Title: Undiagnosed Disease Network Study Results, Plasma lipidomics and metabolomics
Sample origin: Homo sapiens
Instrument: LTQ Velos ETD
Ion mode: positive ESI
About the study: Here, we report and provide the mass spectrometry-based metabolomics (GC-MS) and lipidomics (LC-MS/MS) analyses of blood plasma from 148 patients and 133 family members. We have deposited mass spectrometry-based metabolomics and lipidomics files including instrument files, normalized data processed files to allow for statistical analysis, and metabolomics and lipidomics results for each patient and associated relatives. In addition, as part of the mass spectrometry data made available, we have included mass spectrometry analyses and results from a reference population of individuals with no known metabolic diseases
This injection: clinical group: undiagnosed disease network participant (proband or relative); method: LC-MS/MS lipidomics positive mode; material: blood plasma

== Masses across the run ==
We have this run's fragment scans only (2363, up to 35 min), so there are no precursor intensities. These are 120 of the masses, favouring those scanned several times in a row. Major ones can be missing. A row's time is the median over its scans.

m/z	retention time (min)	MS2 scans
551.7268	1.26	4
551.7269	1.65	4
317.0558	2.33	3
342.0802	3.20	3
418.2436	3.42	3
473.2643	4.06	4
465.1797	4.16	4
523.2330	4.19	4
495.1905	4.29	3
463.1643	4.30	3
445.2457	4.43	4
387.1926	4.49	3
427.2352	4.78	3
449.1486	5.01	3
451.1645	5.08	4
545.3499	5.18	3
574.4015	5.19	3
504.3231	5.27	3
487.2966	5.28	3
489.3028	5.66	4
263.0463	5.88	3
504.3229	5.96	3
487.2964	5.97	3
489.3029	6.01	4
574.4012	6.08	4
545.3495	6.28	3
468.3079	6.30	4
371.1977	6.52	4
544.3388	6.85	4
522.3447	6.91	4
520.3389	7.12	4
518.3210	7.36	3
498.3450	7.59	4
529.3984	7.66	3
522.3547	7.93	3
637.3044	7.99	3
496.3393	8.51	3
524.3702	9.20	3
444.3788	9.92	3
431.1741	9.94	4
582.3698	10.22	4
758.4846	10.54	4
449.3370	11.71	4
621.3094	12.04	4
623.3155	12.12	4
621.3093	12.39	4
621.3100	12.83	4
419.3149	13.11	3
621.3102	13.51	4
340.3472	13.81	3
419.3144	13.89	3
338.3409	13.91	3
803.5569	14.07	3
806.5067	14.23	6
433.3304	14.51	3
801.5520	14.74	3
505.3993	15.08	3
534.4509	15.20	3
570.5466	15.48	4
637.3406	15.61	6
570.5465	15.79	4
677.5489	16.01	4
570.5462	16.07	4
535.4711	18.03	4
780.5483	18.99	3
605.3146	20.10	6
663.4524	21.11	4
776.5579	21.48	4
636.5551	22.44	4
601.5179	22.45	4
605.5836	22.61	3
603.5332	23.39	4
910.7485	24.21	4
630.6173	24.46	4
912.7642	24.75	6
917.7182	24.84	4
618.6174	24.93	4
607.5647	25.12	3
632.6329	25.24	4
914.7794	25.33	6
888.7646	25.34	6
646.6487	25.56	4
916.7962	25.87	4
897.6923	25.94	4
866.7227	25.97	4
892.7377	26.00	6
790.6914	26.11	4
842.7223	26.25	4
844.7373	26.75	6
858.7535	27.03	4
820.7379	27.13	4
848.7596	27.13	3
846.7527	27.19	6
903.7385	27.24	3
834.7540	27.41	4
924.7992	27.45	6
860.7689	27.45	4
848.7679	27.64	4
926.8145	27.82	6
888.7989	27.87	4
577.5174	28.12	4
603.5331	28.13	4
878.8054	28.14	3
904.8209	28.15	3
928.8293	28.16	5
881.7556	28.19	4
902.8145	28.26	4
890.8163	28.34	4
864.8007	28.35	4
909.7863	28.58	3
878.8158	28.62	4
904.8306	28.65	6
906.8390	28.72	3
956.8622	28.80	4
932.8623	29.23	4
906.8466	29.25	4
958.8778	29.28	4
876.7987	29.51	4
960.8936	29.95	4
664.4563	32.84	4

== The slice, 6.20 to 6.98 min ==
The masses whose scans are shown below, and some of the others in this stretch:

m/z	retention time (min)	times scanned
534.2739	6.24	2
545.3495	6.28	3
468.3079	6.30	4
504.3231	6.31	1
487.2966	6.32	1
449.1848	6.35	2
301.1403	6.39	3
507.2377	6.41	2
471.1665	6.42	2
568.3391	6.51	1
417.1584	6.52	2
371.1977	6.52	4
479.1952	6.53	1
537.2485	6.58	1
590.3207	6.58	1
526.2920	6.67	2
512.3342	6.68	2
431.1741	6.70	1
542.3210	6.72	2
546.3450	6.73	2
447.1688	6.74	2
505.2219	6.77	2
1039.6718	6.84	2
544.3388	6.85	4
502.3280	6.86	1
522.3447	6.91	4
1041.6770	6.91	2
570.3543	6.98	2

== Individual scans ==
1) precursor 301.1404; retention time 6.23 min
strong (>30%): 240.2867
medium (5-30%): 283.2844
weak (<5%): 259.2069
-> Ion formula C16H22NaO4+; adduct and structure open. Another ion of the same compound would help confirm this.

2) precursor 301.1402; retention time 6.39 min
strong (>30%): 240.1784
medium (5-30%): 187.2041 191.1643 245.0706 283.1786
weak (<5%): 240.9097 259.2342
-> Ion formula C16H22NaO4+; adduct and structure open. Another ion of the same compound would help confirm this.

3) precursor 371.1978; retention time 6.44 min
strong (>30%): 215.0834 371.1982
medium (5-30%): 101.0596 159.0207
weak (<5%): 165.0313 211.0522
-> Likely metal adduct ion. Estimated probability 0.51.

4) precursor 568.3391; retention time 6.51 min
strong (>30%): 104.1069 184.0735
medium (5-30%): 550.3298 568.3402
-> LPC 22:6, C30H50NO7P, [M+H]+; lysophosphatidylcholine by its class-specific fragments. Double-bond position and branching are not determined.
Assigned peaks: 568.3402 = precursor; 550.3298 = C30H49NO6P+; 184.0735 = C5H15NO4P+; 104.1069 = C5H14NO+

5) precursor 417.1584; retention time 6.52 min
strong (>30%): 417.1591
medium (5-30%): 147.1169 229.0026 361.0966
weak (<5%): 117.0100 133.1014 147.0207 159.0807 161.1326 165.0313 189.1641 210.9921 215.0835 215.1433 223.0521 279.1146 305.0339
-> Tentatively CC(C)(C)c1ccc(OP2OCC3(COP(O)OC3)CO2)c(C(C)(C)C)c1 or a related isomer (C19H30O6P2, [M+H]+). Estimated probability 0.51.
Assigned peaks: 417.1591 = precursor; 361.0966 = C15H23O6P2+; 305.0339 = C11H15O6P2+; 279.1146 = C15H20O3P+; 229.0026 = C5H11O6P2+; 223.0521 = C11H12O3P+; 215.1433 = C15H19O+; 215.0835 = C10H16O3P+; 210.9921 = C5H9O5P2+; 189.1641 = C14H21+; 161.1326 = C12H17+; 159.0807 = C11H11O+; 147.1169 = C11H15+; 147.0207 = C5H8O3P+; 133.1014 = C10H13+
Candidates for C19H30O6P2 [M+H]+, with the chance of each: CC(C)(C)c1ccc(OP2OCC3(COP(O)OC3)CO2)c(C(C)(C)C)c1, p=35%; none of these, p=65%

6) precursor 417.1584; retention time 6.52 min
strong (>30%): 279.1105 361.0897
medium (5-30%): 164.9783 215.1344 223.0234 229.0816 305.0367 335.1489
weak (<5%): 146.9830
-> Tentative composition C19H31O6P2+. A better scan would help confirm this.

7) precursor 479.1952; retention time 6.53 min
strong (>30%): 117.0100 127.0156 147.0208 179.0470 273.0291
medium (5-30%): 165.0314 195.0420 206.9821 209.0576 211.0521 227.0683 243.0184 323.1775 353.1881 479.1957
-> Likely formula C21H36O8P2 ([M+H]+, ion C21H37O8P2+). Estimated probability 0.81.
Assigned peaks: 479.1957 = precursor; 353.1881 = C19H30O4P+; 323.1775 = C18H28O3P+; 273.0291 = C7H15O7P2+; 243.0184 = C6H13O6P2+; 211.0521 = C10H12O3P+; 209.0576 = C7H14O5P+; 206.9821 = C2H9O7P2+; 195.0420 = C6H12O5P+; 179.0470 = C6H12O4P+; 165.0314 = C5H10O4P+; 147.0208 = C5H8O3P+; 127.0156 = C2H8O4P+
Candidates for C21H36O8P2 [M+H]+, with the chance of each: COP(=O)(OC)OCC1(CO)COP(Oc2ccc(C(C)(C)C)cc2C(C)(C)C)OC1 (in silico), p=13%; none of these, p=87%

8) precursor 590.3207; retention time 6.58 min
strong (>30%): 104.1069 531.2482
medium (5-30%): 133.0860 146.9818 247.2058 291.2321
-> Appears at about the same time as scan 4, and the two masses fit one molecule, C30H50NO7P, as [M+H]+ there and [M+Na]+ here. A weak lead: LPC 22:6, C30H50NO7P, [M+Na]+. Estimated probability 0.64.
Assigned peaks: 531.2482 = C27H41NaO7P+; 291.2321 = C19H31O2+; 247.2058 = C17H27O+; 146.9818 = C2H5NaO4P+; 104.1069 = C5H14NO+

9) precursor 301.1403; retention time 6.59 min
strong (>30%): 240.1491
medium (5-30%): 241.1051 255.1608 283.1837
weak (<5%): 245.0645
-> Tentatively 2-O-butan-2-yl 1-O-butyl benzene-1,2-dicarboxylate, CCCCOC(=O)c1ccccc1C(=O)OC(C)CC or a related isomer (C16H22O4, [M+Na]+). Another ion of the same compound would help confirm this. Estimated probability 0.51.
Assigned peaks: 240.1491 = C15H21NaO+•

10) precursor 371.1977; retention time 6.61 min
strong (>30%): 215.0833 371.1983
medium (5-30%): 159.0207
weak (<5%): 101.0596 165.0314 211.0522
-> Likely metal adduct ion. Estimated probability 0.51.

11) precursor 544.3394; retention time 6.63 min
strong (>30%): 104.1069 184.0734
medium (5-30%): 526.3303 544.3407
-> lysophosphatidylcholine; LPC 20:4; C28H50NO7P; [M+H]+.
Assigned peaks: 544.3407 = precursor; 526.3303 = C28H49NO6P+; 184.0734 = C5H15NO4P+; 104.1069 = C5H14NO+

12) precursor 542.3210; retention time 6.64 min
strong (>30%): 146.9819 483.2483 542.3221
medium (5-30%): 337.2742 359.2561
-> Likely formula C26H50NO7P ([M+Na]+, ion C26H50NNaO7P+). Estimated probability 0.96. Class: Glycerophospholipids.
Assigned peaks: 542.3221 = precursor; 483.2483 = C23H41NaO7P+; 359.2561 = C21H36NaO3+; 337.2742 = C21H37O3+; 146.9819 = C2H5NaO4P+

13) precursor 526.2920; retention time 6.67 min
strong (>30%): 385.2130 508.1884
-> Tentative composition C30H36N7O2+. Some main peaks are unassigned, so the spectrum may be mixed.

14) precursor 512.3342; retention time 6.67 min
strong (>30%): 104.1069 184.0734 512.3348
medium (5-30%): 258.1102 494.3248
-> A weak lead: LPC 16:0;O, C24H50NO8P, [M+H]+. Estimated probability 0.99.
Assigned peaks: 512.3348 = precursor; 494.3248 = C24H49NO7P+; 258.1102 = C8H21NO6P+; 184.0734 = C5H15NO4P+; 104.1069 = C5H14NO+

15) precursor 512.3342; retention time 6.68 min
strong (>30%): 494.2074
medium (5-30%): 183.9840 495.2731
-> Ion formula C24H51NO8P+; adduct and structure open. A better scan would help confirm this. Some main peaks are unassigned, so the spectrum may be mixed.

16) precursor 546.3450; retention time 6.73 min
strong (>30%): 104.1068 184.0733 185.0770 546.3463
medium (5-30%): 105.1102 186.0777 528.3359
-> Neutral losses: H2O to 528.3359. Fragments with one fitting formula: 104.1068 C5H14NO+.

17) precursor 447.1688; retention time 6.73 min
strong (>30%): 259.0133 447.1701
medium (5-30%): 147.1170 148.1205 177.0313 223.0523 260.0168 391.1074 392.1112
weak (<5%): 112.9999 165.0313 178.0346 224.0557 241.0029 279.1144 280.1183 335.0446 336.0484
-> Neutral losses: C4H8 to 391.1074. Fragments with one fitting formula: 147.1170 C11H15+.

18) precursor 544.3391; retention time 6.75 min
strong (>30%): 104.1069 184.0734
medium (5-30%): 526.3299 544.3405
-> Level 3: LPC 20:4 | C28H50NO7P | [M+H]+.
Assigned peaks: 544.3405 = precursor; 526.3299 = C28H49NO6P+; 184.0734 = C5H15NO4P+; 104.1069 = C5H14NO+

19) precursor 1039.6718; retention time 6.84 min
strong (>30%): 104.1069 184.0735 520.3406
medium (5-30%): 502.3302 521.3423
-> Tentative composition C52H101N2O14P2+. Estimated probability 0.84. Class: Glycerophospholipids.
Assigned peaks: 184.0735 = C5H15NO4P+; 104.1069 = C5H14NO+

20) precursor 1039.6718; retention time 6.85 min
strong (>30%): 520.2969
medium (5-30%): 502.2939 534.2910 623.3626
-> Tentative composition C52H101N2O14P2+. A better scan would help confirm this. Some main peaks are unassigned, so the spectrum may be mixed.

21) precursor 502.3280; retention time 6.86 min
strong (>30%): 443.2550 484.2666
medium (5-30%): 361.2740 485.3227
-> Tentative composition C26H49NO6P+. A better scan would help confirm this. Estimated probability 0.86.
Assigned peaks: 443.2550 = C23H40O6P+; 361.2740 = C23H37O3+

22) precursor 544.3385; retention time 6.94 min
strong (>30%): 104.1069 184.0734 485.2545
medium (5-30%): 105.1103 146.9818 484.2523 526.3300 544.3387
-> Likely the lipid LPC 20:4 (C28H50NO7P, [M+H]+). Estimated probability 0.75.
Assigned peaks: 544.3387 = precursor; 526.3300 = C28H49NO6P+; 184.0734 = C5H15NO4P+; 104.1069 = C5H14NO+

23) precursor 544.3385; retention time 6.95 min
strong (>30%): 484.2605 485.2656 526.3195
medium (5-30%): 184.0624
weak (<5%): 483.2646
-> Ion formula C28H51NO7P+; adduct and structure open. A better scan would help confirm this. Some main peaks are unassigned, so the spectrum may be mixed.

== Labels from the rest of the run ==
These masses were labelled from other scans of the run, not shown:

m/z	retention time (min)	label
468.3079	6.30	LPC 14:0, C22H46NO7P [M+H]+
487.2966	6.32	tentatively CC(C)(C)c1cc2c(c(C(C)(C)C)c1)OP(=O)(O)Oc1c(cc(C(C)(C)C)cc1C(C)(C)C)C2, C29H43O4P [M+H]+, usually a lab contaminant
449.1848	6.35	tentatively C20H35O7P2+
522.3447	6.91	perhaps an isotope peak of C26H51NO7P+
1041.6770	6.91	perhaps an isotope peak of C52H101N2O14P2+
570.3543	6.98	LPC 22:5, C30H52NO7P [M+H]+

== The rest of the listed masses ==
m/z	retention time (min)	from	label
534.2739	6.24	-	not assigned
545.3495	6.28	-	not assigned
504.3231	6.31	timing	probably [M+NH4]+ of the molecule that gives 487.2966 (C29H43O4P), usually a lab contaminant
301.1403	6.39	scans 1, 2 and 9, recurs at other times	tentatively 2-O-butan-2-yl 1-O-butyl benzene-1,2-dicarboxylate or an isomer, C16H22O4 [M+Na]+, usually a lab contaminant (perhaps background, or a peak's tail)
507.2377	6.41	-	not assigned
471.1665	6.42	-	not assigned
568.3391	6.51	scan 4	LPC 22:6, C30H50NO7P [M+H]+
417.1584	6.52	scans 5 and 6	tentatively CC(C)(C)c1ccc(OP2OCC3(COP(O)OC3)CO2)c(C(C)(C)C)c1 or an isomer, C19H30O6P2 [M+H]+, usually a lab contaminant
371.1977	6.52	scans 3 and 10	probably a metal adduct ion
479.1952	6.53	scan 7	probably C21H36O8P2 [M+H]+
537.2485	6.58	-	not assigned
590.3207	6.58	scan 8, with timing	probably [M+Na]+ of the molecule that gives 568.3391 (LPC 22:6)
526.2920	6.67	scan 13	tentatively C30H36N7O2+ (the spectrum may be mixed)
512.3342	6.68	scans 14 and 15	tentatively LPC 16:0;O, C24H50NO8P [M+H]+
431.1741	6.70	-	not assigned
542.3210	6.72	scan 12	probably C26H50NO7P [M+Na]+
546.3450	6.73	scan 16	not assigned
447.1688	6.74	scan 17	not assigned
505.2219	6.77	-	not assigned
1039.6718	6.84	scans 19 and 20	tentatively C52H101N2O14P2+
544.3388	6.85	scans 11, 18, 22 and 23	LPC 20:4, C28H50NO7P [M+H]+
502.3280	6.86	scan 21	tentatively C26H49NO6P+

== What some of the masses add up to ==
- At 6.32 min, 2 masses probably come from one molecule, tentatively CC(C)(C)c1cc2c(c(C(C)(C)C)c1)OP(=O)(O)Oc1c(cc(C(C)(C)C)cc1C(C)(C)C)C2 (C29H43O4P), usually a lab contaminant: 487.2966 [M+H]+ and 504.3231 [M+NH4]+.
- At 6.51 min, 2 masses probably come from one molecule, LPC 22:6 (C30H50NO7P): 568.3391 [M+H]+ and 590.3207 [M+Na]+.